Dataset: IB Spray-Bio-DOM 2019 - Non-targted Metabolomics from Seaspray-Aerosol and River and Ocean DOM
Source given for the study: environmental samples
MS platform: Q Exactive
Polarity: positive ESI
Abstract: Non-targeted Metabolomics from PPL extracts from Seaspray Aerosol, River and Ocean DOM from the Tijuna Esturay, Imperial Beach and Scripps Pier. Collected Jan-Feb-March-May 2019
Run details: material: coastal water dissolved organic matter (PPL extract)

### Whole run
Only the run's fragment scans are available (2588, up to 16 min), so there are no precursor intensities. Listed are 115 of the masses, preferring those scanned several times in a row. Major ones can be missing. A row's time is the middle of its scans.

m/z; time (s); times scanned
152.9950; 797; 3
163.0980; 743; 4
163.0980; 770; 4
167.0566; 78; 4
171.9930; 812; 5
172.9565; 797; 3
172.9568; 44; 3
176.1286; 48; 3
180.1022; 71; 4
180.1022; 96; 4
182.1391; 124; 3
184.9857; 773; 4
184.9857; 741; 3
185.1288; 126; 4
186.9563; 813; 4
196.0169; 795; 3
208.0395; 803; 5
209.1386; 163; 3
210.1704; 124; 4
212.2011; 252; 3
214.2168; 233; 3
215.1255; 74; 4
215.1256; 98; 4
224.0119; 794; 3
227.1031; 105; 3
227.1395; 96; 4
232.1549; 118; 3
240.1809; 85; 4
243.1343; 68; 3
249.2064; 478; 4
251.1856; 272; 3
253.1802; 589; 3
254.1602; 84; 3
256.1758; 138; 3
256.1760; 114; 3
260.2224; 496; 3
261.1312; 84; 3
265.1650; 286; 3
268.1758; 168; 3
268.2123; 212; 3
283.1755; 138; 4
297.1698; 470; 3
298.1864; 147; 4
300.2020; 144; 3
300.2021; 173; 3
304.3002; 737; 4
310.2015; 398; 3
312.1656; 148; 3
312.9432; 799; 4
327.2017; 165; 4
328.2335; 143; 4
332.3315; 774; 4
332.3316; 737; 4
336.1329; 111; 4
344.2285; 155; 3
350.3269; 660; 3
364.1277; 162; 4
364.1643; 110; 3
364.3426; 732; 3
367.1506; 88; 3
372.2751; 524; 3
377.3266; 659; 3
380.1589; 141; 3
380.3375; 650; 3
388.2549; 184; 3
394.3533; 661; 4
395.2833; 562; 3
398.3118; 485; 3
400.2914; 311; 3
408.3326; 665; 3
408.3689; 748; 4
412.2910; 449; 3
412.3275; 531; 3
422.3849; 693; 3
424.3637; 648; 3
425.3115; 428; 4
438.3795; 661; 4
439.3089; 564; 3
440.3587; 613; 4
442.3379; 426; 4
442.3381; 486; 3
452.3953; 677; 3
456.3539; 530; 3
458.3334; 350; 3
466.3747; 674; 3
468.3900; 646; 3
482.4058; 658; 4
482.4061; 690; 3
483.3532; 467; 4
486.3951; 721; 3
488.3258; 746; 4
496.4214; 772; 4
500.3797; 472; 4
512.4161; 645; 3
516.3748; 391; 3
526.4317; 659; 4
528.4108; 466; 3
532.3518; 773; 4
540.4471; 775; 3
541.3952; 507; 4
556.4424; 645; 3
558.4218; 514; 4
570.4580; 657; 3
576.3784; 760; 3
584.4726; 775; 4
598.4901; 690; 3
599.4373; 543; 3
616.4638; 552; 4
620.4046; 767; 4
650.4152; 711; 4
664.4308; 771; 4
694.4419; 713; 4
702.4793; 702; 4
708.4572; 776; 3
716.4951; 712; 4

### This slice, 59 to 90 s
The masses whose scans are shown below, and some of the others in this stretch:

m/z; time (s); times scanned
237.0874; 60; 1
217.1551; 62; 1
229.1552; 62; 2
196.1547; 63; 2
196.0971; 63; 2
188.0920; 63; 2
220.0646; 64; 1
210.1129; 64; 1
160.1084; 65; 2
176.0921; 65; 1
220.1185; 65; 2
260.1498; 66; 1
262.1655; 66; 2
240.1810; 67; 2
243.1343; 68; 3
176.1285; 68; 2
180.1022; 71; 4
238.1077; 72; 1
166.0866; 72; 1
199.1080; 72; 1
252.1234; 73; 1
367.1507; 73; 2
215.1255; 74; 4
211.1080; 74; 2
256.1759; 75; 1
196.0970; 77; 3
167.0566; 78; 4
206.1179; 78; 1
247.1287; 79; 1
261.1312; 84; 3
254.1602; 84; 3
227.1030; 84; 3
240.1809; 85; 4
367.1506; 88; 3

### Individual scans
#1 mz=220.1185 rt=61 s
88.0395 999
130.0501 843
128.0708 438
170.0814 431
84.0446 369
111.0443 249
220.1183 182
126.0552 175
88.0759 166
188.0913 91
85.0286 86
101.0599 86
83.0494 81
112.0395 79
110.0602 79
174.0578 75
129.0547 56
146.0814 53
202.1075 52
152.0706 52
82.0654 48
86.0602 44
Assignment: Ion C9H18NO5+, likely [M+H]+ of C9H17NO5; structure open. Likely class: Carboxylic acids and derivatives.
Peak assignments:
  82.0654 = C5H8N+
  83.0494 = C5H7O+
  84.0446 = C4H6NO+
  85.0286 = C4H5O2+
  86.0602 = C4H8NO+
  88.0395 = C3H6NO2+
  88.0759 = C4H10NO+
  101.0599 = C5H9O2+
  110.0602 = C6H8NO+
  111.0443 = C6H7O2+
  112.0395 = C5H6NO2+
  126.0552 = C6H8NO2+
  128.0708 = C6H10NO2+ loss of C3H8O3
  129.0547 = C6H9O3+ loss of C3H9NO2
  130.0501 = C5H8NO3+ loss of C4H10O2
  146.0814 = C6H12NO3+ loss of C3H6O2
  152.0706 = C8H10NO2+
  170.0814 = C8H12NO3+
  188.0913 = C8H14NO4+ loss of CH4O
  202.1075 = C9H16NO4+ loss of H2O
  220.1183 = precursor

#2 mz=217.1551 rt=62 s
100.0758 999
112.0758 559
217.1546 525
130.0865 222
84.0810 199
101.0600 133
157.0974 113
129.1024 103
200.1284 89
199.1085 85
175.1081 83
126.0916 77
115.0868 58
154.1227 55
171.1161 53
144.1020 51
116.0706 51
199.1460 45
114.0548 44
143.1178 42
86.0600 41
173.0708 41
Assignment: Ion formula C10H21N2O3+; adduct and structure open.
Peak assignments:
  84.0810 = C5H10N+
  86.0600 = C4H8NO+
  100.0758 = C5H10NO+
  101.0600 = C5H9O2+
  112.0758 = C6H10NO+
  114.0548 = C5H8NO2+
  115.0868 = C5H11N2O+
  116.0706 = C5H10NO2+
  126.0916 = C7H12NO+ loss of C3H9NO2
  129.1024 = C6H13N2O+ loss of C4H8O2
  130.0865 = C6H12NO2+ loss of C4H9NO
  143.1178 = C7H15N2O+ loss of C3H6O2
  144.1020 = C7H14NO2+ loss of C3H7NO
  154.1227 = C9H16NO+ loss of CH5NO2
  157.0974 = C7H13N2O2+ loss of C3H8O
  175.1081 = C7H15N2O3+ loss of C3H6
  200.1284 = C10H18NO3+ loss of NH3
  217.1546 = precursor

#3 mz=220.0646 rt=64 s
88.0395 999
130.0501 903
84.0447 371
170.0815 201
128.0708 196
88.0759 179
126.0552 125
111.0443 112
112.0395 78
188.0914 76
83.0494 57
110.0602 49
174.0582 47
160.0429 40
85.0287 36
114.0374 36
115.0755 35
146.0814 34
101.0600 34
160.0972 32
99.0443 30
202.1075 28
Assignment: Ion C8H14NO4S+, likely [M+H]+ of C8H13NO4S; structure open. Likely class: Carboxylic acids and derivatives.
Peak assignments:
  83.0494 = C5H7O+
  84.0447 = C4H6NO+
  88.0395 = C3H6NO2+
  88.0759 = C4H10NO+
  110.0602 = C6H8NO+
  111.0443 = C6H7O2+
  112.0395 = C5H6NO2+
  126.0552 = C6H8NO2+ loss of C2H6O2S
  128.0708 = C6H10NO2+ loss of C2H4O2S
  130.0501 = C5H8NO3+ loss of C3H6OS
  170.0815 = C8H12NO3+ loss of H2OS
  174.0582 = C7H12NO2S+ loss of CH2O2
  188.0914 = C8H14NO4+ loss of S

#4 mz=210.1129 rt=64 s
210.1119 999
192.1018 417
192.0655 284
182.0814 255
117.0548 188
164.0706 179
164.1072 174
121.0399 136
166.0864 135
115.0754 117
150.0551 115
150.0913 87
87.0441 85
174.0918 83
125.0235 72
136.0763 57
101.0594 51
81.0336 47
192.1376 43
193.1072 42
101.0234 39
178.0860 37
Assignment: Ion C11H16NO3+, likely [M+H]+ of C11H15NO3; structure open.
Peak assignments:
  81.0336 = C5H5O+
  87.0441 = C4H7O2+
  101.0234 = C4H5O3+
  101.0594 = C5H9O2+
  115.0754 = C6H11O2+ loss of C5H5NO
  117.0548 = C5H9O3+ loss of C6H7N
  125.0235 = C6H5O3+ loss of C5H11N
  136.0763 = C8H10NO+ loss of C3H6O2
  150.0551 = C8H8NO2+ loss of C3H8O
  150.0913 = C9H12NO+ loss of C2H4O2
  164.0706 = C9H10NO2+ loss of C2H6O
  164.1072 = C10H14NO+ loss of CH2O2
  166.0864 = C9H12NO2+ loss of C2H4O
  174.0918 = C11H12NO+ loss of 2 H2O
  178.0860 = C10H12NO2+ loss of CH4O
  182.0814 = C9H12NO3+ loss of C2H4
  192.1018 = C11H14NO2+ loss of H2O
  210.1119 = precursor

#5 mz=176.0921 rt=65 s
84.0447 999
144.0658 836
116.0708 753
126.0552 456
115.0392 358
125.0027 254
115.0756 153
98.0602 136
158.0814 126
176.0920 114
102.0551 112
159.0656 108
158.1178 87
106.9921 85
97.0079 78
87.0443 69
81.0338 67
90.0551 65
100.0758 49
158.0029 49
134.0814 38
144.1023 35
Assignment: Ion C7H14NO4+, likely [M+H]+ of C7H13NO4; structure open.
Peak assignments:
  81.0338 = C5H5O+
  84.0447 = C4H6NO+ loss of C3H8O3
  87.0443 = C4H7O2+ loss of C3H7NO2
  90.0551 = C3H8NO2+ loss of C4H6O2
  98.0602 = C5H8NO+ loss of C2H6O3
  100.0758 = C5H10NO+ loss of C2H4O3
  102.0551 = C4H8NO2+ loss of C3H6O2
  115.0392 = C5H7O3+ loss of C2H7NO
  115.0756 = C6H11O2+ loss of CH3NO2
  116.0708 = C5H10NO2+ loss of C2H4O2
  126.0552 = C6H8NO2+
  144.0658 = C6H10NO3+ loss of CH4O
  158.0814 = C7H12NO3+ loss of H2O
  159.0656 = C7H11O4+ loss of NH3
  176.0920 = precursor

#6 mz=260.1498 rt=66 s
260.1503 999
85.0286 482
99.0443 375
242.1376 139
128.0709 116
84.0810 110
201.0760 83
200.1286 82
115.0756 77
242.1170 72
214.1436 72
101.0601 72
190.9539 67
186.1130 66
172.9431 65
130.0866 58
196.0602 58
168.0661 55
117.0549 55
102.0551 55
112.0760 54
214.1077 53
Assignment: Lipid: CAR 5:1;O (C12H21NO5, [M+H]+).
Peak assignments:
  84.0810 = C5H10N+
  85.0286 = C4H5O2+
  99.0443 = C5H7O2+
  101.0601 = C5H9O2+
  102.0551 = C4H8NO2+
  112.0760 = C6H10NO+
  115.0756 = C6H11O2+
  117.0549 = C5H9O3+
  128.0709 = C6H10NO2+
  130.0866 = C6H12NO2+
  186.1130 = C9H16NO3+ loss of C3H6O2
  200.1286 = C10H18NO3+ loss of C2H4O2
  201.0760 = C9H13O5+ loss of C3H9N
  214.1077 = C10H16NO4+ loss of C2H6O
  214.1436 = C11H20NO3+ loss of CH2O2
  260.1503 = precursor

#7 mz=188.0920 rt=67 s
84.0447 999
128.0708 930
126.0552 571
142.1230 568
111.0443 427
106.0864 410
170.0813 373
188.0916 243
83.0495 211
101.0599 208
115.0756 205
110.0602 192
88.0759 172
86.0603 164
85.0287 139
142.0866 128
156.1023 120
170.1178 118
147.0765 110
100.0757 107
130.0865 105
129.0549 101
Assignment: Ion formula C8H14NO4+; adduct and structure open.
Peak assignments:
  83.0495 = C5H7O+
  84.0447 = C4H6NO+
  85.0287 = C4H5O2+
  86.0603 = C4H8NO+
  88.0759 = C4H10NO+
  100.0757 = C5H10NO+ loss of C3H4O3
  101.0599 = C5H9O2+ loss of C3H5NO2
  106.0864 = C4H12NO2+ loss of C4H2O2
  110.0602 = C6H8NO+ loss of C2H6O3
  111.0443 = C6H7O2+ loss of C2H7NO2
  115.0756 = C6H11O2+ loss of C2H3NO2
  126.0552 = C6H8NO2+ loss of C2H6O2
  128.0708 = C6H10NO2+ loss of C2H4O2
  129.0549 = C6H9O3+ loss of C2H5NO
  130.0865 = C6H12NO2+ loss of C2H2O2
  142.0866 = C7H12NO2+ loss of CH2O2
  170.0813 = C8H12NO3+ loss of H2O
  188.0916 = precursor
Structure candidates for C8H15NO5 [M+H-H2O]+, most likely first:
  9% 2-(Acetylamino)-2,6-Dideoxy-Alpha-Galactopyranose, CC(=O)NC1C(O)OC(C)C(O)C1O
  5% 3-acetamido-3,6-dideoxy-glucose, CC(=O)NC1C(O)C(C)OC(O)C1O
  86% other

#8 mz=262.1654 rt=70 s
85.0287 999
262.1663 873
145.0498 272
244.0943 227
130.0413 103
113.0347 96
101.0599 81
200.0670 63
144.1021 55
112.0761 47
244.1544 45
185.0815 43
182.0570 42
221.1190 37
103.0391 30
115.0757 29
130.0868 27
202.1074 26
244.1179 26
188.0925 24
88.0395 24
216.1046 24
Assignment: Level 3: CAR 5:0;O | C12H23NO5 | [M+H]+.
Peak assignments:
  85.0287 = C4H5O2+
  101.0599 = C5H9O2+
  112.0761 = C6H10NO+
  130.0413 = C9H6O+•
  144.1021 = C7H14NO2+
  145.0498 = C6H9O4+
  185.0815 = C9H13O4+
  244.1544 = C12H22NO4+ loss of H2O
  262.1663 = precursor

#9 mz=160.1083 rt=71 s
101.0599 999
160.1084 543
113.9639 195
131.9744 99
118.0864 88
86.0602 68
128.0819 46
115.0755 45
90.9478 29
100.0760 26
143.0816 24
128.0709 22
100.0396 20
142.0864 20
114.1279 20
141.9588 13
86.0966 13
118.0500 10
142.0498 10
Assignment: Ion C6H14N3O2+, likely [M+H]+ of C6H13N3O2; structure open. Likely class: Carboxylic acids and derivatives.
Peak assignments:
  86.0602 = C4H8NO+ loss of C2H6N2O
  101.0599 = C5H9O2+ loss of CH5N3
  118.0864 = C5H12NO2+ loss of CH2N2
  128.0819 = C5H10N3O+ loss of CH4O
  160.1084 = precursor
Structure candidates for C6H13N3O2 [M+H]+, most likely first:
  37% Guanidinobutyric acid methyl ester, COC(=O)CCCNC(=N)N
  7% delta-guanidinovaleric acid, N=C(N)NCCCCC(=O)O
  56% other

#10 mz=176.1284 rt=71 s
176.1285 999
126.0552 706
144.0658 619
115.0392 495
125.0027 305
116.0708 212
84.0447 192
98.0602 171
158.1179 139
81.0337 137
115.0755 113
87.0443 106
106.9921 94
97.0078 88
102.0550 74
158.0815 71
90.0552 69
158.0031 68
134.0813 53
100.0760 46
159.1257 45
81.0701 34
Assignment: Ion formula C8H18NO3+; adduct and structure open. A better scan would help confirm this.

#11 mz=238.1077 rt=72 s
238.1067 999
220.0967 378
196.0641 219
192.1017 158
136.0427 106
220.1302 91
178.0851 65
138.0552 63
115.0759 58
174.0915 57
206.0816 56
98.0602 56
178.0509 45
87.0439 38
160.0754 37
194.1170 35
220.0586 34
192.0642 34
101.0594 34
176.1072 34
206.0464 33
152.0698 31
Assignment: Ion formula C12H16NO4+; adduct and structure open.
Peak assignments:
  87.0439 = C4H7O2+
  98.0602 = C5H8NO+
  101.0594 = C5H9O2+
  115.0759 = C6H11O2+
  138.0552 = C7H8NO2+
  160.0754 = C10H10NO+ loss of C2H6O3
  174.0915 = C11H12NO+ loss of CH2O2 + H2O
  176.1072 = C11H14NO+ loss of CH2O3
  178.0509 = C9H8NO3+ loss of C3H8O
  192.1017 = C11H14NO2+ loss of CH2O2
  194.1170 = C11H16NO2+ loss of CO2
  206.0816 = C11H12NO3+ loss of CH4O
  220.0967 = C12H14NO3+ loss of H2O
  238.1067 = precursor
Structure candidates for C12H15NO4 [M+H]+, most likely first:
  4% O=C(O)CCC12CCC(=O)C=C1NC(=O)CC2
  3% 6-(6-methoxy-3-pyridinyl)-6-oxohexanoic acid, COc1ccc(C(=O)CCCCC(=O)O)cn1
  3% CC1OC(=O)C(n2c(C=O)ccc2CO)C1C
  90% other

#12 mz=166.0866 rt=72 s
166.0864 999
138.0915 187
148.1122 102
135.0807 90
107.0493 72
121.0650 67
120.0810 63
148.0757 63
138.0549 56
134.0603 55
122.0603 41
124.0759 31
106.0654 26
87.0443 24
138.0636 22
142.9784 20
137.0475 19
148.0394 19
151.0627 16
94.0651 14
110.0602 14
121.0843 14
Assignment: Ion formula C9H12NO2+; adduct and structure open.
Peak assignments:
  87.0443 = C4H7O2+ loss of C5H5N
  94.0651 = C6H8N+ loss of C3H4O2
  106.0654 = C7H8N+ loss of C2H4O2
  107.0493 = C7H7O+ loss of C2H5NO
  110.0602 = C6H8NO+ loss of C3H4O
  120.0810 = C8H10N+ loss of CH2O2
  121.0650 = C8H9O+ loss of CH3NO
  122.0603 = C7H8NO+ loss of C2H4O
  124.0759 = C7H10NO+ loss of C2H2O
  134.0603 = C8H8NO+ loss of CH4O
  137.0475 = C7H7NO2+•
  138.0549 = C7H8NO2+ loss of C2H4
  138.0915 = C8H12NO+ loss of CO
  148.0757 = C9H10NO+ loss of H2O
  166.0864 = precursor

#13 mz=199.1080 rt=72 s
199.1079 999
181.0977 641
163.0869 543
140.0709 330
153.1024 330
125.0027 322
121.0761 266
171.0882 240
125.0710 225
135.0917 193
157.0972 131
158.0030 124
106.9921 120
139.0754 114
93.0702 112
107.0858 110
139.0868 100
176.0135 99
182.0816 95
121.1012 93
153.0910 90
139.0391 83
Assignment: Ion C9H15N2O3+, likely [M+H]+ of C9H14N2O3; structure open.
Peak assignments:
  93.0702 = C7H9+
  107.0858 = C8H11+ loss of CH4N2O3
  121.0761 = C7H9N2+ loss of C2H6O3
  125.0710 = C6H9N2O+ loss of C3H6O2
  135.0917 = C8H11N2+ loss of CH2O2 + H2O
  139.0391 = C7H7O3+ loss of C2H8N2
  139.0754 = C8H11O2+ loss of CH4N2O
  139.0868 = C7H11N2O+ loss of C2H4O2
  140.0709 = C7H10NO2+ loss of C2H5NO
  153.1024 = C8H13N2O+ loss of CH2O2
  157.0972 = C7H13N2O2+ loss of C2H2O
  163.0869 = C9H11N2O+ loss of 2 H2O
  181.0977 = C9H13N2O2+ loss of H2O
  182.0816 = C9H12NO3+ loss of NH3
  199.1079 = precursor
Structure candidates for C9H14N2O3 [M+H]+, most likely first:
  12% 2-Methyl-3-(2',3',4'-trihydroxybutyl)pyrazine, Cc1nccnc1CC(O)C(O)CO
  88% other

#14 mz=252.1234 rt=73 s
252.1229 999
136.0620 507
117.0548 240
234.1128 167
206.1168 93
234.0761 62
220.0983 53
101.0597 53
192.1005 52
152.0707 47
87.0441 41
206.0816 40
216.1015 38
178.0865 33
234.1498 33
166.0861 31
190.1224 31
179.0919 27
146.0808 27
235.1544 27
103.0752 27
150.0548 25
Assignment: Ion formula C13H18NO4+; adduct and structure open.

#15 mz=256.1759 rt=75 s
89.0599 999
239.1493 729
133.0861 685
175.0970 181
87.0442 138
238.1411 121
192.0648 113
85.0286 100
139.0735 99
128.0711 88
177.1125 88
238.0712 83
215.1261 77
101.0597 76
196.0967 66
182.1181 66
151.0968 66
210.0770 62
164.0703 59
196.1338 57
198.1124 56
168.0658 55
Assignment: [M+NH4]+ of C10H22O6, probably pentaethylene glycol, OCCOCCOCCOCCOCCO.
Peak assignments:
  85.0286 = C4H5O2+
  87.0442 = C4H7O2+
  89.0599 = C4H9O2+
  101.0597 = C5H9O2+
  133.0861 = C6H13O3+
  151.0968 = C6H15O4+
  175.0970 = C8H15O4+
  177.1125 = C8H17O4+
  239.1493 = C10H23O6+ loss of NH3
Structure candidates for C10H22O6 [M+NH4]+, most likely first:
  86% pentaethylene glycol, OCCOCCOCCOCCOCCO
  14% other

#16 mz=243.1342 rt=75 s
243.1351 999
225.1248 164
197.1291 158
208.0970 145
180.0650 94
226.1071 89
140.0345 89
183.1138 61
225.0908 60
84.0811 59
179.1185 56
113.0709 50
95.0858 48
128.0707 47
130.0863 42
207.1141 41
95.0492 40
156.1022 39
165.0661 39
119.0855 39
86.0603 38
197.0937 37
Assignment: Ion formula C11H19N2O4+; adduct and structure open.
Peak assignments:
  84.0811 = C5H10N+
  86.0603 = C4H8NO+
  95.0492 = C6H7O+
  95.0858 = C7H11+
  113.0709 = C5H9N2O+
  119.0855 = C9H11+
  128.0707 = C6H10NO2+
  130.0863 = C6H12NO2+
  140.0345 = C6H6NO3+
  156.1022 = C8H14NO2+ loss of C3H5NO2
  165.0661 = C8H9N2O2+
  179.1185 = C10H15N2O+ loss of CH2O2 + H2O
  180.0650 = C9H10NO3+
  183.1138 = C9H15N2O2+ loss of C2H4O2
  197.1291 = C10H17N2O2+ loss of CH2O2
  207.1141 = C11H15N2O2+ loss of 2 H2O
  208.0970 = C11H14NO3+ loss of H2O + NH3
  226.1071 = C11H16NO4+ loss of NH3
  243.1351 = precursor

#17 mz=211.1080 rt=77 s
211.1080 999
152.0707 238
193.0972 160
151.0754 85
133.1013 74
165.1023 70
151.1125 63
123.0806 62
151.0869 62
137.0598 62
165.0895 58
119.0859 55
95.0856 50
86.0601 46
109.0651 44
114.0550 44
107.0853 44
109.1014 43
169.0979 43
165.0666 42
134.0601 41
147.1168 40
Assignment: Ion formula C10H15N2O3+; adduct and structure open. A better scan would help confirm this.
Peak assignments:
  86.0601 = C4H8NO+
  95.0856 = C7H11+
  107.0853 = C8H11+
  109.0651 = C7H9O+
  109.1014 = C8H13+
  114.0550 = C5H8NO2+ loss of C5H7NO
  119.0859 = C9H11+ loss of CH4N2O3
  123.0806 = C8H11O+ loss of C2H4N2O2
  134.0601 = C8H8NO+ loss of C2H7NO2
  137.0598 = C8H9O2+ loss of C2H6N2O
  151.0754 = C9H11O2+ loss of CH4N2O
  151.0869 = C8H11N2O+ loss of C2H4O2
  152.0707 = C8H10NO2+ loss of C2H5NO
  165.0666 = C8H9N2O2+ loss of C2H6O
  165.1023 = C9H13N2O+ loss of CH2O2
  169.0979 = C8H13N2O2+ loss of C2H2O
  193.0972 = C10H13N2O2+ loss of H2O
  211.1080 = precursor

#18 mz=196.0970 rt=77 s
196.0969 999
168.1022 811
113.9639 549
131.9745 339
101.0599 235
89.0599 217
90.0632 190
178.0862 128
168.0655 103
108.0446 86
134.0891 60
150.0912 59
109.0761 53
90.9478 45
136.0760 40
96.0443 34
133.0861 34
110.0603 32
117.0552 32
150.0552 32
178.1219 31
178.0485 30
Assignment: Ion formula probably C10H14NO3+.
Peak assignments:
  89.0599 = C4H9O2+
  96.0443 = C5H6NO+
  101.0599 = C5H9O2+ loss of C5H5NO
  108.0446 = C6H6NO+ loss of C4H8O2
  136.0760 = C8H10NO+ loss of C2H4O2
  150.0912 = C9H12NO+ loss of CH2O2
  168.0655 = C8H10NO3+ loss of C2H4
  168.1022 = C9H14NO2+ loss of CO
  178.0862 = C10H12NO2+ loss of H2O
  196.0969 = precursor

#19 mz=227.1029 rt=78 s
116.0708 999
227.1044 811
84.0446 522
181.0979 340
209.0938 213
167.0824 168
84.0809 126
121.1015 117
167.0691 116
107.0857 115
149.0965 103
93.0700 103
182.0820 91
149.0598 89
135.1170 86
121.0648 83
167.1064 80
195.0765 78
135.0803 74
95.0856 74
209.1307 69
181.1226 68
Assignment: Ion C10H15N2O4+, likely [M+H]+ of C10H14N2O4; structure open. Likely class: Carboxylic acids and derivatives.
Peak assignments:
  84.0446 = C4H6NO+
  84.0809 = C5H10N+
  93.0700 = C7H9+
  95.0856 = C7H11+
  107.0857 = C8H11+
  116.0708 = C5H10NO2+
  121.0648 = C8H9O+
  121.1015 = C9H13+
  135.0803 = C9H11O+ loss of CH4N2O3
  149.0598 = C9H9O2+ loss of CH6N2O2
  167.0824 = C8H11N2O2+ loss of C2H4O2
  181.0979 = C9H13N2O2+ loss of CH2O2
  182.0820 = C9H12NO3+ loss of CH3NO
  195.0765 = C9H11N2O3+ loss of CH4O
  227.1044 = precursor

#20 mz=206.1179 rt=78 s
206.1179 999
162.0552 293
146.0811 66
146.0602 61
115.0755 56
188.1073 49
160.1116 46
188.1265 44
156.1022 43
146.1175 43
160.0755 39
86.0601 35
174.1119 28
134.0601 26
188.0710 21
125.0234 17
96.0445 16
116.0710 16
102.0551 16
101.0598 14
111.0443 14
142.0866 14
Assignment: Ion formula C12H16NO2+; adduct and structure open.
Peak assignments:
  86.0601 = C4H8NO+
  96.0445 = C5H6NO+
  101.0598 = C5H9O2+
  102.0551 = C4H8NO2+
  111.0443 = C6H7O2+ loss of C6H9N
  115.0755 = C6H11O2+ loss of C6H5N
  116.0710 = C5H10NO2+ loss of C7H6
  134.0601 = C8H8NO+ loss of C4H8O
  142.0866 = C7H12NO2+ loss of C5H4
  146.0602 = C9H8NO+ loss of C3H8O
  156.1022 = C8H14NO2+ loss of C4H2
  160.0755 = C10H10NO+ loss of C2H6O
  160.1116 = C11H14N+ loss of CH2O2
  162.0552 = C9H8NO2+ loss of C3H8
  188.1073 = C12H14NO+ loss of H2O
  206.1179 = precursor

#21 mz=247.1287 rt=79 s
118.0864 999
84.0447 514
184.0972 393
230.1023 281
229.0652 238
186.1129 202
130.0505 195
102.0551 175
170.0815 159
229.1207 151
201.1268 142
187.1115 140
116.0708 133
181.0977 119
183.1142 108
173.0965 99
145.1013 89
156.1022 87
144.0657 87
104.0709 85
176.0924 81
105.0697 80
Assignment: Formula C10H18N2O5 ([M+H]+), rings plus double bonds: 3. No structure assigned.
Peak assignments:
  84.0447 = C4H6NO+
  102.0551 = C4H8NO2+
  104.0709 = C4H10NO2+
  105.0697 = C8H9+
  116.0708 = C5H10NO2+
  118.0864 = C5H12NO2+
  130.0505 = C5H8NO3+
  144.0657 = C6H10NO3+
  156.1022 = C8H14NO2+ loss of C2H5NO3
  170.0815 = C8H12NO3+ loss of C2H7NO2
  176.0924 = C7H14NO4+ loss of C3H5NO
  181.0977 = C9H13N2O2+
  184.0972 = C9H14NO3+ loss of CH5NO2
  186.1129 = C9H16NO3+ loss of CH3NO2
  230.1023 = C10H16NO5+ loss of NH3

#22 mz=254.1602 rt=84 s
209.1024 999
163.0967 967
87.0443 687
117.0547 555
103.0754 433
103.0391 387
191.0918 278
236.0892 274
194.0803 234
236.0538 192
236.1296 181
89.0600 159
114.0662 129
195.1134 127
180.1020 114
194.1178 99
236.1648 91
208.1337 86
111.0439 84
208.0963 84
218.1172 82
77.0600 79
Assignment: Ion C10H24NO6+, likely [M+NH4]+ of C10H20O6; structure open.
Peak assignments:
  77.0600 = C3H9O2+
  87.0443 = C4H7O2+
  89.0600 = C4H9O2+
  103.0391 = C4H7O3+
  103.0754 = C5H11O2+
  111.0439 = C6H7O2+
  117.0547 = C5H9O3+
  163.0967 = C7H15O4+ loss of C3H9NO2
  191.0918 = C8H15O5+
  209.1024 = C8H17O6+ loss of C2H7N

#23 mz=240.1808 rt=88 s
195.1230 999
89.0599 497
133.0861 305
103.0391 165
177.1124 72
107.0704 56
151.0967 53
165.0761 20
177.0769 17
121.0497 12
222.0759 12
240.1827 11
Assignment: Ion C10H26NO5+, likely [M+NH4]+ of C10H22O5; structure open. Likely class: Organooxygen compounds.
Peak assignments:
  89.0599 = C4H9O2+
  103.0391 = C4H7O3+
  107.0704 = C4H11O3+
  151.0967 = C6H15O4+ loss of C4H11NO
  177.1124 = C8H17O4+
  195.1230 = C8H19O5+ loss of C2H7N
  240.1827 = precursor
Structure candidates for C10H22O5 [M+NH4]+, most likely first:
  43% 3,6,9,12-Tetraoxatetradecan-1-ol, CCOCCOCCOCCOCCO
  57% other

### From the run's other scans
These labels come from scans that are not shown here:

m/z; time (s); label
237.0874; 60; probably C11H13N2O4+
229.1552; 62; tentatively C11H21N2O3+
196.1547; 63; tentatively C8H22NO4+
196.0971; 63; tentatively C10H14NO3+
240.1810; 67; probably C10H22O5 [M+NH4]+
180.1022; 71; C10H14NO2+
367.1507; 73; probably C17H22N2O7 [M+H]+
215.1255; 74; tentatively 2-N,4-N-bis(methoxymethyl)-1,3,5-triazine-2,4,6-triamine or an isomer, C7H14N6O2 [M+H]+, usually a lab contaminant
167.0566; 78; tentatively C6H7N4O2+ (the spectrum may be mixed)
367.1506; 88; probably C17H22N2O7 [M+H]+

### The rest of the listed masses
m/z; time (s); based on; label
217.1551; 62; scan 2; C10H21N2O3+
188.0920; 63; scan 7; C8H14NO4+
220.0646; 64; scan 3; probably C8H13NO4S [M+H]+
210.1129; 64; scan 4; probably C11H15NO3 [M+H]+
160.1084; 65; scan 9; probably C6H13N3O2 [M+H]+
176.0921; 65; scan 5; probably C7H13NO4 [M+H]+
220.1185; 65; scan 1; probably C9H17NO5 [M+H]+
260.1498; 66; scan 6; CAR 5:1;O, C12H21NO5 [M+H]+
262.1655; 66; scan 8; CAR 5:0;O, C12H23NO5 [M+H]+
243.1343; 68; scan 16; C11H19N2O4+
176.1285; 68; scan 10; probably C8H18NO3+
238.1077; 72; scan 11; C12H16NO4+
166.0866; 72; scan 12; C9H12NO2+
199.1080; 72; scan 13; probably C9H14N2O3 [M+H]+
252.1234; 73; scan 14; probably C13H18NO4+
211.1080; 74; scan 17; probably C10H15N2O3+
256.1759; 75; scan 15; likely pentaethylene glycol, C10H22O6 [M+NH4]+, usually a lab contaminant
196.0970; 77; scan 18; tentatively C10H14NO3+
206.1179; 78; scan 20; C12H16NO2+
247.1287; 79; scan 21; probably C10H18N2O5 [M+H]+
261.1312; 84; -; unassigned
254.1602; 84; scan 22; probably C10H20O6 [M+NH4]+
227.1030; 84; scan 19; probably C10H14N2O4 [M+H]+
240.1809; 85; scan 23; probably C10H22O5 [M+NH4]+